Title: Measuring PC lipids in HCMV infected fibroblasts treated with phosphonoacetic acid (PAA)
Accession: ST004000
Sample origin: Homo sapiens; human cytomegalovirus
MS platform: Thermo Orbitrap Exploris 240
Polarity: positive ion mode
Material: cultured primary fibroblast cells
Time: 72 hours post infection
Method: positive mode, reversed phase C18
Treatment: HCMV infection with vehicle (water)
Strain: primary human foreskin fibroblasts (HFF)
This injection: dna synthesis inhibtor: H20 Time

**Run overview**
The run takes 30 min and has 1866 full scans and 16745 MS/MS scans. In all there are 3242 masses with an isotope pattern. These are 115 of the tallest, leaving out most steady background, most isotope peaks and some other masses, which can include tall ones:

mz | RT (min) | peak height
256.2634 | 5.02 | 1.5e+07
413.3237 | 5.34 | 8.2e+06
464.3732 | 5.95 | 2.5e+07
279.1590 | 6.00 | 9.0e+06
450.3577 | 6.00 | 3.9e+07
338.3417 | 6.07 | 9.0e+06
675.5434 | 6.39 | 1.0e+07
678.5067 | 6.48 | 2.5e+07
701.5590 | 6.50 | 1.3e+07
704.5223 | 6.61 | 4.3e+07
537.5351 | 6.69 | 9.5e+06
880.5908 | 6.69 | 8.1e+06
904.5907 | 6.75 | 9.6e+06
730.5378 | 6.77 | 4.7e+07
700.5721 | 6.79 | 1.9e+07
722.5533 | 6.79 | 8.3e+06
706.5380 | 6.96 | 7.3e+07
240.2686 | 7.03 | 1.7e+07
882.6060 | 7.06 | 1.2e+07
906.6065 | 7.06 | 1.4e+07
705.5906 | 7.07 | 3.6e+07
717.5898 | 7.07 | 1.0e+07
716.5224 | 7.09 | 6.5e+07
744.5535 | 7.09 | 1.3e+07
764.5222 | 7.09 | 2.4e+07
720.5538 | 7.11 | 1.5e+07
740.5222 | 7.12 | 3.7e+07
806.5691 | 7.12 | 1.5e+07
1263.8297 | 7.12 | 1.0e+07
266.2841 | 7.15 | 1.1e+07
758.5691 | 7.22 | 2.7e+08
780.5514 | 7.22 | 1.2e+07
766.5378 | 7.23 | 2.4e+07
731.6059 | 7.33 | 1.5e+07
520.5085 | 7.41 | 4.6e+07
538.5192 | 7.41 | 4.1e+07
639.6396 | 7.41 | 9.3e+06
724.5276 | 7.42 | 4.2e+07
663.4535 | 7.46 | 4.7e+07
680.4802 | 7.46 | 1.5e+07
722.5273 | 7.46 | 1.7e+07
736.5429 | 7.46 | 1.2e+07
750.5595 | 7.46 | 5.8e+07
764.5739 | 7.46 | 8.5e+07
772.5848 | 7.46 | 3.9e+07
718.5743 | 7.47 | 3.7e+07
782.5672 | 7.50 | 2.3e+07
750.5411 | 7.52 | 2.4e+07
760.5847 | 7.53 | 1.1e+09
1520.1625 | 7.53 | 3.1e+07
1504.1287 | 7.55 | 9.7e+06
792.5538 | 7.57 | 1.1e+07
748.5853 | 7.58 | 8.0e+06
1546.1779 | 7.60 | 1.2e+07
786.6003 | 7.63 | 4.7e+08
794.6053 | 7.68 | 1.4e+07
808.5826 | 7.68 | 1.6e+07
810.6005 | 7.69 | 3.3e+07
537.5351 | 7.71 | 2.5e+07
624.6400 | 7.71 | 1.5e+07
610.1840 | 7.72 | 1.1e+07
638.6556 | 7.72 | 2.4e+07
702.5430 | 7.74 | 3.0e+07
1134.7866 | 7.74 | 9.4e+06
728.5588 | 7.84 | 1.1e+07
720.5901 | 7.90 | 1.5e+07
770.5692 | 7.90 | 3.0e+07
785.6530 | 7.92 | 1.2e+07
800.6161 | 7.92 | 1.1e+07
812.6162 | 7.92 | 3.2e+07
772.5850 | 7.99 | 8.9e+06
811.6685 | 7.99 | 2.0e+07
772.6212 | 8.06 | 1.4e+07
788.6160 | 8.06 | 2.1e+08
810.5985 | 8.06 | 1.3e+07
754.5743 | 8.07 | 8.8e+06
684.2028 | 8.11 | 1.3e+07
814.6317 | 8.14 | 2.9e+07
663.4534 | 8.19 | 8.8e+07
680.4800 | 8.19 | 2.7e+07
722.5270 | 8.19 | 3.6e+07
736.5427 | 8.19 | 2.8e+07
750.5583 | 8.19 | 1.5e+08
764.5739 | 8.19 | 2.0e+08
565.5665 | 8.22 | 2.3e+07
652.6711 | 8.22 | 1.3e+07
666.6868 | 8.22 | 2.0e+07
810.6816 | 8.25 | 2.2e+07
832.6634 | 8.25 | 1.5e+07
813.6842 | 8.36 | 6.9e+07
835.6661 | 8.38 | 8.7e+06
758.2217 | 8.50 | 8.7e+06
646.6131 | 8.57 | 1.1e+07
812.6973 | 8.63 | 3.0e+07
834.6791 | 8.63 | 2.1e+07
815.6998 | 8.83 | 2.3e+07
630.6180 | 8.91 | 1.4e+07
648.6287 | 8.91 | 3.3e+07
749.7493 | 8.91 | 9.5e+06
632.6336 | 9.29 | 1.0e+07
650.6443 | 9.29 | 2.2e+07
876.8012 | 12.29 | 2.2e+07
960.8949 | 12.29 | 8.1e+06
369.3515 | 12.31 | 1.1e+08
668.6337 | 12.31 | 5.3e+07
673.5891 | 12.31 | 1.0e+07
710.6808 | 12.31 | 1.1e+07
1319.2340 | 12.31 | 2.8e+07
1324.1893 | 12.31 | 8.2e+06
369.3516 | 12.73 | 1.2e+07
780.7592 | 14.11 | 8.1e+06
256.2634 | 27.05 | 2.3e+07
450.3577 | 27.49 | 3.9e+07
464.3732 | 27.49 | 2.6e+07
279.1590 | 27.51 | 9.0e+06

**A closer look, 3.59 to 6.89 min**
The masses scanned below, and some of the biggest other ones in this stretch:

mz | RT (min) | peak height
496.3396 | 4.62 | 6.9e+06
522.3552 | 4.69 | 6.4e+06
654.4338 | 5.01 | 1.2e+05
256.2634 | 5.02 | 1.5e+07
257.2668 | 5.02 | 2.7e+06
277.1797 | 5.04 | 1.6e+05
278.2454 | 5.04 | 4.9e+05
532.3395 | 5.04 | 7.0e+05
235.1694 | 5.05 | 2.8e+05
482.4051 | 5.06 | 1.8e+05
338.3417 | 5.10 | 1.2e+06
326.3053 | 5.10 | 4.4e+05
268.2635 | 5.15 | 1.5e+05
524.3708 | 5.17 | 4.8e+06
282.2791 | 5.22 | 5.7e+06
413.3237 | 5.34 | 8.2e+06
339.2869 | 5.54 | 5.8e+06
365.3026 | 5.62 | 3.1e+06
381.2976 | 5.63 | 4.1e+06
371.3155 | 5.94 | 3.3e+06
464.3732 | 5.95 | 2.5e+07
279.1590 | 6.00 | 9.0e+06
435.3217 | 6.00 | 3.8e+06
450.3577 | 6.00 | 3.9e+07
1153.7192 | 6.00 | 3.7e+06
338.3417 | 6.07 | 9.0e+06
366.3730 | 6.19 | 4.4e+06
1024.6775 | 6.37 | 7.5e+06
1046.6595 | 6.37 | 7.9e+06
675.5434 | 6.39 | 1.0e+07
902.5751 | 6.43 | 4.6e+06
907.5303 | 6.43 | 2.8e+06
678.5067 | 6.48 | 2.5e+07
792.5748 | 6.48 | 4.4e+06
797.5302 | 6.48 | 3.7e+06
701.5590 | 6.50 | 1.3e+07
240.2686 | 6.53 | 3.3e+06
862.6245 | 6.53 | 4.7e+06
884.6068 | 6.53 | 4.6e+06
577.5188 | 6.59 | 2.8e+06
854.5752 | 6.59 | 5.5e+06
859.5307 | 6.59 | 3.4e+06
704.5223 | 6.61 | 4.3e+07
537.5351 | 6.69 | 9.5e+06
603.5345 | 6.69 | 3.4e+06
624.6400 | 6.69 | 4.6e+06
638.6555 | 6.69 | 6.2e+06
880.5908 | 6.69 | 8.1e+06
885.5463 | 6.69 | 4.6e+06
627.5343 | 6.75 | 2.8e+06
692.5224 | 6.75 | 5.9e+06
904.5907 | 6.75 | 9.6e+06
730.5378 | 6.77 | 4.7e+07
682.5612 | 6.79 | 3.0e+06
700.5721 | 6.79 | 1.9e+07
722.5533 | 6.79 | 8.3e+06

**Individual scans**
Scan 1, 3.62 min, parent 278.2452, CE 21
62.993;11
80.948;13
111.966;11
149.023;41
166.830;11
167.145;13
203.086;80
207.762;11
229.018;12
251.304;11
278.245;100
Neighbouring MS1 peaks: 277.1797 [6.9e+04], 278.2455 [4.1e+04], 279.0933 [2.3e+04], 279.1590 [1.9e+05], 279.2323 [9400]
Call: Ion formula probably C16H33NNaO+. This ion alone may not settle the call.

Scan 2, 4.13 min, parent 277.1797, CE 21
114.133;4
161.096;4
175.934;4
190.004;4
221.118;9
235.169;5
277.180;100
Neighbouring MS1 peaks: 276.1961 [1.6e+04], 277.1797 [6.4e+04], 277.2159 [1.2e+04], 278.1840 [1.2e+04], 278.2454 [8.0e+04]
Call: The ion is C17H25O3+.
Assigned peaks: 161.096 = C11H13O+; 221.118 = C13H17O3+; 235.169 = C15H23O2+; 277.180 = C17H25O3+ precursor

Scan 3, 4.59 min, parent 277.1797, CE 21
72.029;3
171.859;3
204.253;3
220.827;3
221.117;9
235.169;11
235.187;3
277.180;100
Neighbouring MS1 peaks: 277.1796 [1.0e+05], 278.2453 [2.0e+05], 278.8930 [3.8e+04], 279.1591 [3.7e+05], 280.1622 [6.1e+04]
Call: Ion formula probably C17H25O3+.
Candidates for C17H24O3 [M+H]+, with the chance of each: COc1c2c(cc3c1OC(C)(C)CC3)OC(C)(C)CC2: 0.12; COc1cc(CC=C(C)C)c(O)c2c1CCC(C)(C)O2: 0.04; other: 0.84
Assigned peaks: 221.117 = C13H17O3+; 235.169 = C15H23O2+; 277.180 = C17H25O3+ precursor

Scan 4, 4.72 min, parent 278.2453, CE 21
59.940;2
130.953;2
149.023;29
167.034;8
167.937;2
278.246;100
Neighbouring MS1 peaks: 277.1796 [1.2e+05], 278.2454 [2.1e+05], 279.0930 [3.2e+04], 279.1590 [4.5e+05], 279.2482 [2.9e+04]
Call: The ion is C16H33NNaO+. This ion alone may not settle the call.

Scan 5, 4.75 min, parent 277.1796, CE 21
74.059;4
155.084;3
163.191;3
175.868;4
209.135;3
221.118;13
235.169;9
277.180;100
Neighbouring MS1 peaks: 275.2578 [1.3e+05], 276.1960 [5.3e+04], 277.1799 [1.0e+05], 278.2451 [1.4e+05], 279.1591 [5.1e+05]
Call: Ion formula probably C17H25O3+.
Assigned peaks: 221.118 = C13H17O3+; 235.169 = C15H23O2+; 277.180 = C17H25O3+ precursor

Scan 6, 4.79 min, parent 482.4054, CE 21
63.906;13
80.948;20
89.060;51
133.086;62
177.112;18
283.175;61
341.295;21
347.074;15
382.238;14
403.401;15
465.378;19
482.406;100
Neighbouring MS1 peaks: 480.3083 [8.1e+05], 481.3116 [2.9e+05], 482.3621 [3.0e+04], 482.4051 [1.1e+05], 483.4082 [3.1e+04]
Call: Ion C25H56NO7+, likely [M+NH4]+ of C25H52O7; structure open. Likely class: Organooxygen compounds. A better scan would help confirm this.
Candidates for C25H52O7 [M+NH4]+, with the chance of each: CCCCCCCCCCCCCOCCOCCOCCOCCOCCOCCO: 0.20; CCCCCCCCCCCC(C)OCCOCCOCCOCCOCCOCCO (in silico): 0.09; other: 0.71
Assigned peaks: 283.175 = C12H27O7+; 465.378 = C25H53O7+; 482.406 = C25H56NO7+ precursor

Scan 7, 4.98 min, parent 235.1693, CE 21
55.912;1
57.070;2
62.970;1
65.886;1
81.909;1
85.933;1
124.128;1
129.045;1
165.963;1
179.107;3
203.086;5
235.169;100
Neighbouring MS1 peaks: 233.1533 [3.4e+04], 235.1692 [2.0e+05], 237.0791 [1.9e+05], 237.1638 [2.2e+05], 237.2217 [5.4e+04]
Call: Ion formula probably C15H23O2+.

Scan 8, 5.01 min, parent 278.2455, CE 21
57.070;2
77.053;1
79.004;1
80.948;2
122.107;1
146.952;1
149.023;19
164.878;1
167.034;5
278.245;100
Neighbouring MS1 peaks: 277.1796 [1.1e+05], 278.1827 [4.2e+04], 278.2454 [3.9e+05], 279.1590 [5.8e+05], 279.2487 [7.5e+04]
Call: Ion formula probably C16H33NNaO+. This ion alone may not settle the call.

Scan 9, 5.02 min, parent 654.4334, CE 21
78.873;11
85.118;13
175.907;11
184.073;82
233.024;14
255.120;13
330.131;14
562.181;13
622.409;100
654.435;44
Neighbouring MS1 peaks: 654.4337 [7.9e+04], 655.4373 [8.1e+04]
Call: No confident match or formula.

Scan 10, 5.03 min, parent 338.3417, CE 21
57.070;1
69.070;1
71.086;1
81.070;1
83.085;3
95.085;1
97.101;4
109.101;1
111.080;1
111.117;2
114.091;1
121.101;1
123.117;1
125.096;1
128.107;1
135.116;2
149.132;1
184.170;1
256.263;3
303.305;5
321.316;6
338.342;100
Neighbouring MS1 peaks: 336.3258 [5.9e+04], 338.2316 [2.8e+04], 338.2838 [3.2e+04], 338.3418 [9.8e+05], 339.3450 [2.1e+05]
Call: The ion is C22H44NO+. Likely class: Fatty Acyls.
Assigned peaks: 57.070 = C4H9+; 69.070 = C5H9+; 71.086 = C5H11+; 81.070 = C6H9+; 83.085 = C6H11+; 95.085 = C7H11+; 97.101 = C7H13+; 109.101 = C8H13+; 111.080 = C7H11O+; 111.117 = C8H15+; 114.091 = C6H12NO+; 121.101 = C9H13+; 123.117 = C9H15+; 125.096 = C8H13O+; 128.107 = C7H14NO+; 135.116 = C10H15+; 149.132 = C11H17+; 184.170 = C11H22NO+; 256.263 = C16H34NO+; 303.305 = C22H39+; 321.316 = C22H41O+; 338.342 = C22H44NO+ precursor

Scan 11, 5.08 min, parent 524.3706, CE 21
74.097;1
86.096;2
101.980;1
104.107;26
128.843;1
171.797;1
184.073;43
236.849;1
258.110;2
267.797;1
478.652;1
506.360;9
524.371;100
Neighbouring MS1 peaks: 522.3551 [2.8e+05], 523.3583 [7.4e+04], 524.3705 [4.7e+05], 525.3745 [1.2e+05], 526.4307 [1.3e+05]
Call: [M+H]+ of LPC 18:0, C26H54NO7P (rule-based lipid annotation).
Assigned peaks: 104.107 = C5H14NO+; 184.073 = C5H15NO4P+; 258.110 = C8H21NO6P+; 506.360 = C26H53NO6P+; 524.371 = C26H55NO7P+ precursor

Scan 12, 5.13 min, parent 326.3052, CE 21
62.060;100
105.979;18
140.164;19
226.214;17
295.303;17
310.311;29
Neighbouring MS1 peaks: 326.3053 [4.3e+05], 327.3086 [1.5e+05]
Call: N-acylethanolamine; NAE 18:1; C20H39NO2; [M+H]+.
Assigned peaks: 62.060 = C2H8NO+

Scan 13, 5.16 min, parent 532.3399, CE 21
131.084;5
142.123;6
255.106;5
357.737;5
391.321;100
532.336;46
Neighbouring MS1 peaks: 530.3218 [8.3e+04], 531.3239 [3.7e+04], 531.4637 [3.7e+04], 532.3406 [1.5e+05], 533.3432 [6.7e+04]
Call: Fragments are those of a lysophosphatidylethanolamine. Mass fits LPE 22:3, C27H50NO7P, as [M+H]+.
Assigned peaks: 142.123 = C8H16NO+; 391.321 = C25H43O3+; 532.336 = C27H51NO7P+ precursor

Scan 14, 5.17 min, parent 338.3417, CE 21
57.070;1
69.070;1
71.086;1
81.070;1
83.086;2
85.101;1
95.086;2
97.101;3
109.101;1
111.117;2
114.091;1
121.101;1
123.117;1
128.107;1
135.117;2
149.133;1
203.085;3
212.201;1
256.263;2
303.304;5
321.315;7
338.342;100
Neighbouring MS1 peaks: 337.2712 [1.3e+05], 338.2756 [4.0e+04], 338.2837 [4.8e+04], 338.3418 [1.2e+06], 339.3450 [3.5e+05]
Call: The ion is C22H44NO+. Likely class: Fatty Acyls.
Assigned peaks: 57.070 = C4H9+; 69.070 = C5H9+; 71.086 = C5H11+; 81.070 = C6H9+; 83.086 = C6H11+; 85.101 = C6H13+; 95.086 = C7H11+; 97.101 = C7H13+; 109.101 = C8H13+; 111.117 = C8H15+; 114.091 = C6H12NO+; 121.101 = C9H13+; 123.117 = C9H15+; 128.107 = C7H14NO+; 135.117 = C10H15+; 149.133 = C11H17+; 212.201 = C13H26NO+; 256.263 = C16H34NO+; 303.304 = C22H39+; 321.315 = C22H41O+; 338.342 = C22H44NO+ precursor

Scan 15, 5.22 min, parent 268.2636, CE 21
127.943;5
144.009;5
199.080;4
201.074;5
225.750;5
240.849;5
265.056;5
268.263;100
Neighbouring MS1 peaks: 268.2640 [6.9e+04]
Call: The ion is C17H34NO+. A better scan would help confirm this.

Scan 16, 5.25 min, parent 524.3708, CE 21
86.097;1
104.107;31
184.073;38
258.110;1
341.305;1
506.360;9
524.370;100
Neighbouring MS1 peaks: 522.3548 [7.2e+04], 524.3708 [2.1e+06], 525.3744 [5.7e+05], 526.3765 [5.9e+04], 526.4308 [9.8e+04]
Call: LPC 18:0, C26H54NO7P, [M+H]+; lysophosphatidylcholine by its class-specific fragments.
Assigned peaks: 104.107 = C5H14NO+; 184.073 = C5H15NO4P+; 506.360 = C26H53NO6P+; 524.370 = C26H55NO7P+ precursor

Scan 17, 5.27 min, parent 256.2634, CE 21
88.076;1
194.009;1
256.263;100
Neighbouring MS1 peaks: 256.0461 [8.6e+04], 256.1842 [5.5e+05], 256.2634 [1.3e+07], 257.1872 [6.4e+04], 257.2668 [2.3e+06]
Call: The ion is C16H34NO+. May be an in-source fragment.
Assigned peaks: 88.076 = C4H10NO+; 256.263 = C16H34NO+ precursor

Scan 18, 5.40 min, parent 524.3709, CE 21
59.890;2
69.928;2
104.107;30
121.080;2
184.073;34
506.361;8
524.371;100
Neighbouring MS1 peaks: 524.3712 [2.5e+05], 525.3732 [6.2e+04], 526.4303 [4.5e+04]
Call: [M+H]+ of LPC 18:0, C26H54NO7P (rule-based lipid annotation).
Assigned peaks: 104.107 = C5H14NO+; 184.073 = C5H15NO4P+; 506.361 = C26H53NO6P+; 524.371 = C26H55NO7P+ precursor

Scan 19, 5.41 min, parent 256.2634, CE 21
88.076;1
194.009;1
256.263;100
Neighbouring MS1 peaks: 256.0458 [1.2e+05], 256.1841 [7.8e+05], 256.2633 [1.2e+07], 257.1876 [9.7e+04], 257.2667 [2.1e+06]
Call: The ion is C16H34NO+. May be an in-source fragment.
Assigned peaks: 88.076 = C4H10NO+; 256.263 = C16H34NO+ precursor

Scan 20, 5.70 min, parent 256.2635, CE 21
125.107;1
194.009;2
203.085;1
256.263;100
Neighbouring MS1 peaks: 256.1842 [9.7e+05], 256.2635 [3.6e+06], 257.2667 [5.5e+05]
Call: Ion formula probably C16H34NO+. May be an in-source fragment.

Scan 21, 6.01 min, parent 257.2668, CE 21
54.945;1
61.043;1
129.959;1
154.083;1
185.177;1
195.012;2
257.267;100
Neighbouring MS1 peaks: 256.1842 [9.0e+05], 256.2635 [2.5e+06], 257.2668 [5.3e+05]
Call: Ion formula probably C16H34NO+. The selected precursor is its M+1 isotope peak.

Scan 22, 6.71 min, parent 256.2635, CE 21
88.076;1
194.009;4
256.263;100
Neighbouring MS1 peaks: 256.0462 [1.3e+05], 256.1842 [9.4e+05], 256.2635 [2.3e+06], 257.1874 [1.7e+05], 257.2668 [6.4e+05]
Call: The ion is C16H34NO+. A better scan would help confirm this.

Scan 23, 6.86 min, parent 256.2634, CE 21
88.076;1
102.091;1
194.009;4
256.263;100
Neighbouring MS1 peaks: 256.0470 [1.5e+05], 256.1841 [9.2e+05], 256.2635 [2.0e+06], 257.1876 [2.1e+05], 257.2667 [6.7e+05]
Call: Ion formula probably C16H34NO+.

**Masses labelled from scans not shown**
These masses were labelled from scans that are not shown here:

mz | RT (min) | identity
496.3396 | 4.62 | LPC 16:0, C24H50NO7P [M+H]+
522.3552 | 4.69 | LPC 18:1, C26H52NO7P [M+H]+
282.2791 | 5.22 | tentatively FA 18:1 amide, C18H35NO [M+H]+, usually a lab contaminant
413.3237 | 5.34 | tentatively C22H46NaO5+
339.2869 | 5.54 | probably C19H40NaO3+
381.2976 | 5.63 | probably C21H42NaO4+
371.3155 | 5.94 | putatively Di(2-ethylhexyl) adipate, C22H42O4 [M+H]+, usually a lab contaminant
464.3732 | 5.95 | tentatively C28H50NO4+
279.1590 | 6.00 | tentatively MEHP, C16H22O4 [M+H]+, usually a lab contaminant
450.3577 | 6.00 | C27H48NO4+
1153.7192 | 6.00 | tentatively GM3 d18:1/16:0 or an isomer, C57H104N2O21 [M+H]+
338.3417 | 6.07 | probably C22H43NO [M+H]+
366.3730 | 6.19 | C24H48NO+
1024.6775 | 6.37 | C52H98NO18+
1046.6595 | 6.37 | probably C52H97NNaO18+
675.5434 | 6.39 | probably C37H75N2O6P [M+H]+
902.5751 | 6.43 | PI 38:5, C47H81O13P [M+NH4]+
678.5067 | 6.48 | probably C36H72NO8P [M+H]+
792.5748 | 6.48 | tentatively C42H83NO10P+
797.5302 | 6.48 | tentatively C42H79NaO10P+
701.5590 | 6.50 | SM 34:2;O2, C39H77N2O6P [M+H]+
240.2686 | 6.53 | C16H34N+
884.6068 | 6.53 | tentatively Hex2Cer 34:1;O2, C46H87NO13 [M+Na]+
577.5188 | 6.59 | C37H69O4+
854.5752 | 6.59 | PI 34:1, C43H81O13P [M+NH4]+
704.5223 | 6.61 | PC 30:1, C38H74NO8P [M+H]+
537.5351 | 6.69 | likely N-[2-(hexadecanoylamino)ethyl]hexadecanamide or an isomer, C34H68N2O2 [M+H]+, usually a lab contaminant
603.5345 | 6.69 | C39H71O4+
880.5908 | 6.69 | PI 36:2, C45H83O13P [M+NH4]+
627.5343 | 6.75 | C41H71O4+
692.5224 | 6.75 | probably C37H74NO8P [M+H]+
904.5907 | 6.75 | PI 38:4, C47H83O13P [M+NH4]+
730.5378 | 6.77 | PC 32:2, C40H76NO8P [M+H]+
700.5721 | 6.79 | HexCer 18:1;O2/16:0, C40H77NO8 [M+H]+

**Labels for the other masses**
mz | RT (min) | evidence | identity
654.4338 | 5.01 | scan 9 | unknown
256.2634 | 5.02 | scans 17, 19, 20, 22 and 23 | probably C16H34NO+
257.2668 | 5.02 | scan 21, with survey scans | probably an isotope peak of 256.2634
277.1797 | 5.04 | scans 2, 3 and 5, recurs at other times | C17H25O3+ (perhaps background, or a peak's tail)
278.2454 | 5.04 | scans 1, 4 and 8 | tentatively C16H33NNaO+
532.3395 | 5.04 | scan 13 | LPE 22:3, C27H50NO7P [M+H]+
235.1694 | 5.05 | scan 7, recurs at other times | tentatively C15H23O2+ (perhaps background, or a peak's tail)
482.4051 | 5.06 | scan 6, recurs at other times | probably C25H52O7 [M+NH4]+ (perhaps background, or a peak's tail)
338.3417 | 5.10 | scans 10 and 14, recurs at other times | C22H44NO+ (perhaps background, or a peak's tail)
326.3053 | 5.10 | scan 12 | NAE 18:1, C20H39NO2 [M+H]+
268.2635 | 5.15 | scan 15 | probably C17H34NO+
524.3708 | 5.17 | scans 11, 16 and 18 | LPC 18:0, C26H54NO7P [M+H]+
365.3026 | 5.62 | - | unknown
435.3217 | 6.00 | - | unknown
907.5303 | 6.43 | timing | probably [M+Na]+ of the molecule that gives 902.5751 (PI 38:5)
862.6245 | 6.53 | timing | probably [M+H]+ of the molecule that gives 884.6068 (tentatively Hex2Cer 34:1;O2)
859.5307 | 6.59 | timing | probably [M+Na]+ of the molecule that gives 854.5752 (PI 34:1)
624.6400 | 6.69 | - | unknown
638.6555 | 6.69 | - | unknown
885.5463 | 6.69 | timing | probably [M+Na]+ of the molecule that gives 880.5908 (PI 36:2)
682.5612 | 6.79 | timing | probably [M+H-H2O]+ of the molecule that gives 700.5721 (HexCer 18:1;O2/16:0)
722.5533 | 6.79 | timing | probably [M+Na]+ of the molecule that gives 700.5721 (HexCer 18:1;O2/16:0)

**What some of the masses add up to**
- At 6.43 min, 2 masses probably come from one molecule, PI 38:5 (C47H81O13P): 902.5751 [M+NH4]+ and 907.5303 [M+Na]+.
- At 6.53 min, 2 masses probably come from one molecule, tentatively Hex2Cer 34:1;O2 (C46H87NO13): 884.6068 [M+Na]+ and 862.6245 [M+H]+.
- At 6.59 min, 2 masses probably come from one molecule, PI 34:1 (C43H81O13P): 854.5752 [M+NH4]+ and 859.5307 [M+Na]+.
- At 6.69 min, 2 masses probably come from one molecule, PI 36:2 (C45H83O13P): 880.5908 [M+NH4]+ and 885.5463 [M+Na]+.
- At 6.79 min, 3 masses probably come from one molecule, HexCer 18:1;O2/16:0 (C40H77NO8): 700.5721 [M+H]+, 722.5533 [M+Na]+ and 682.5612 [M+H-H2O]+.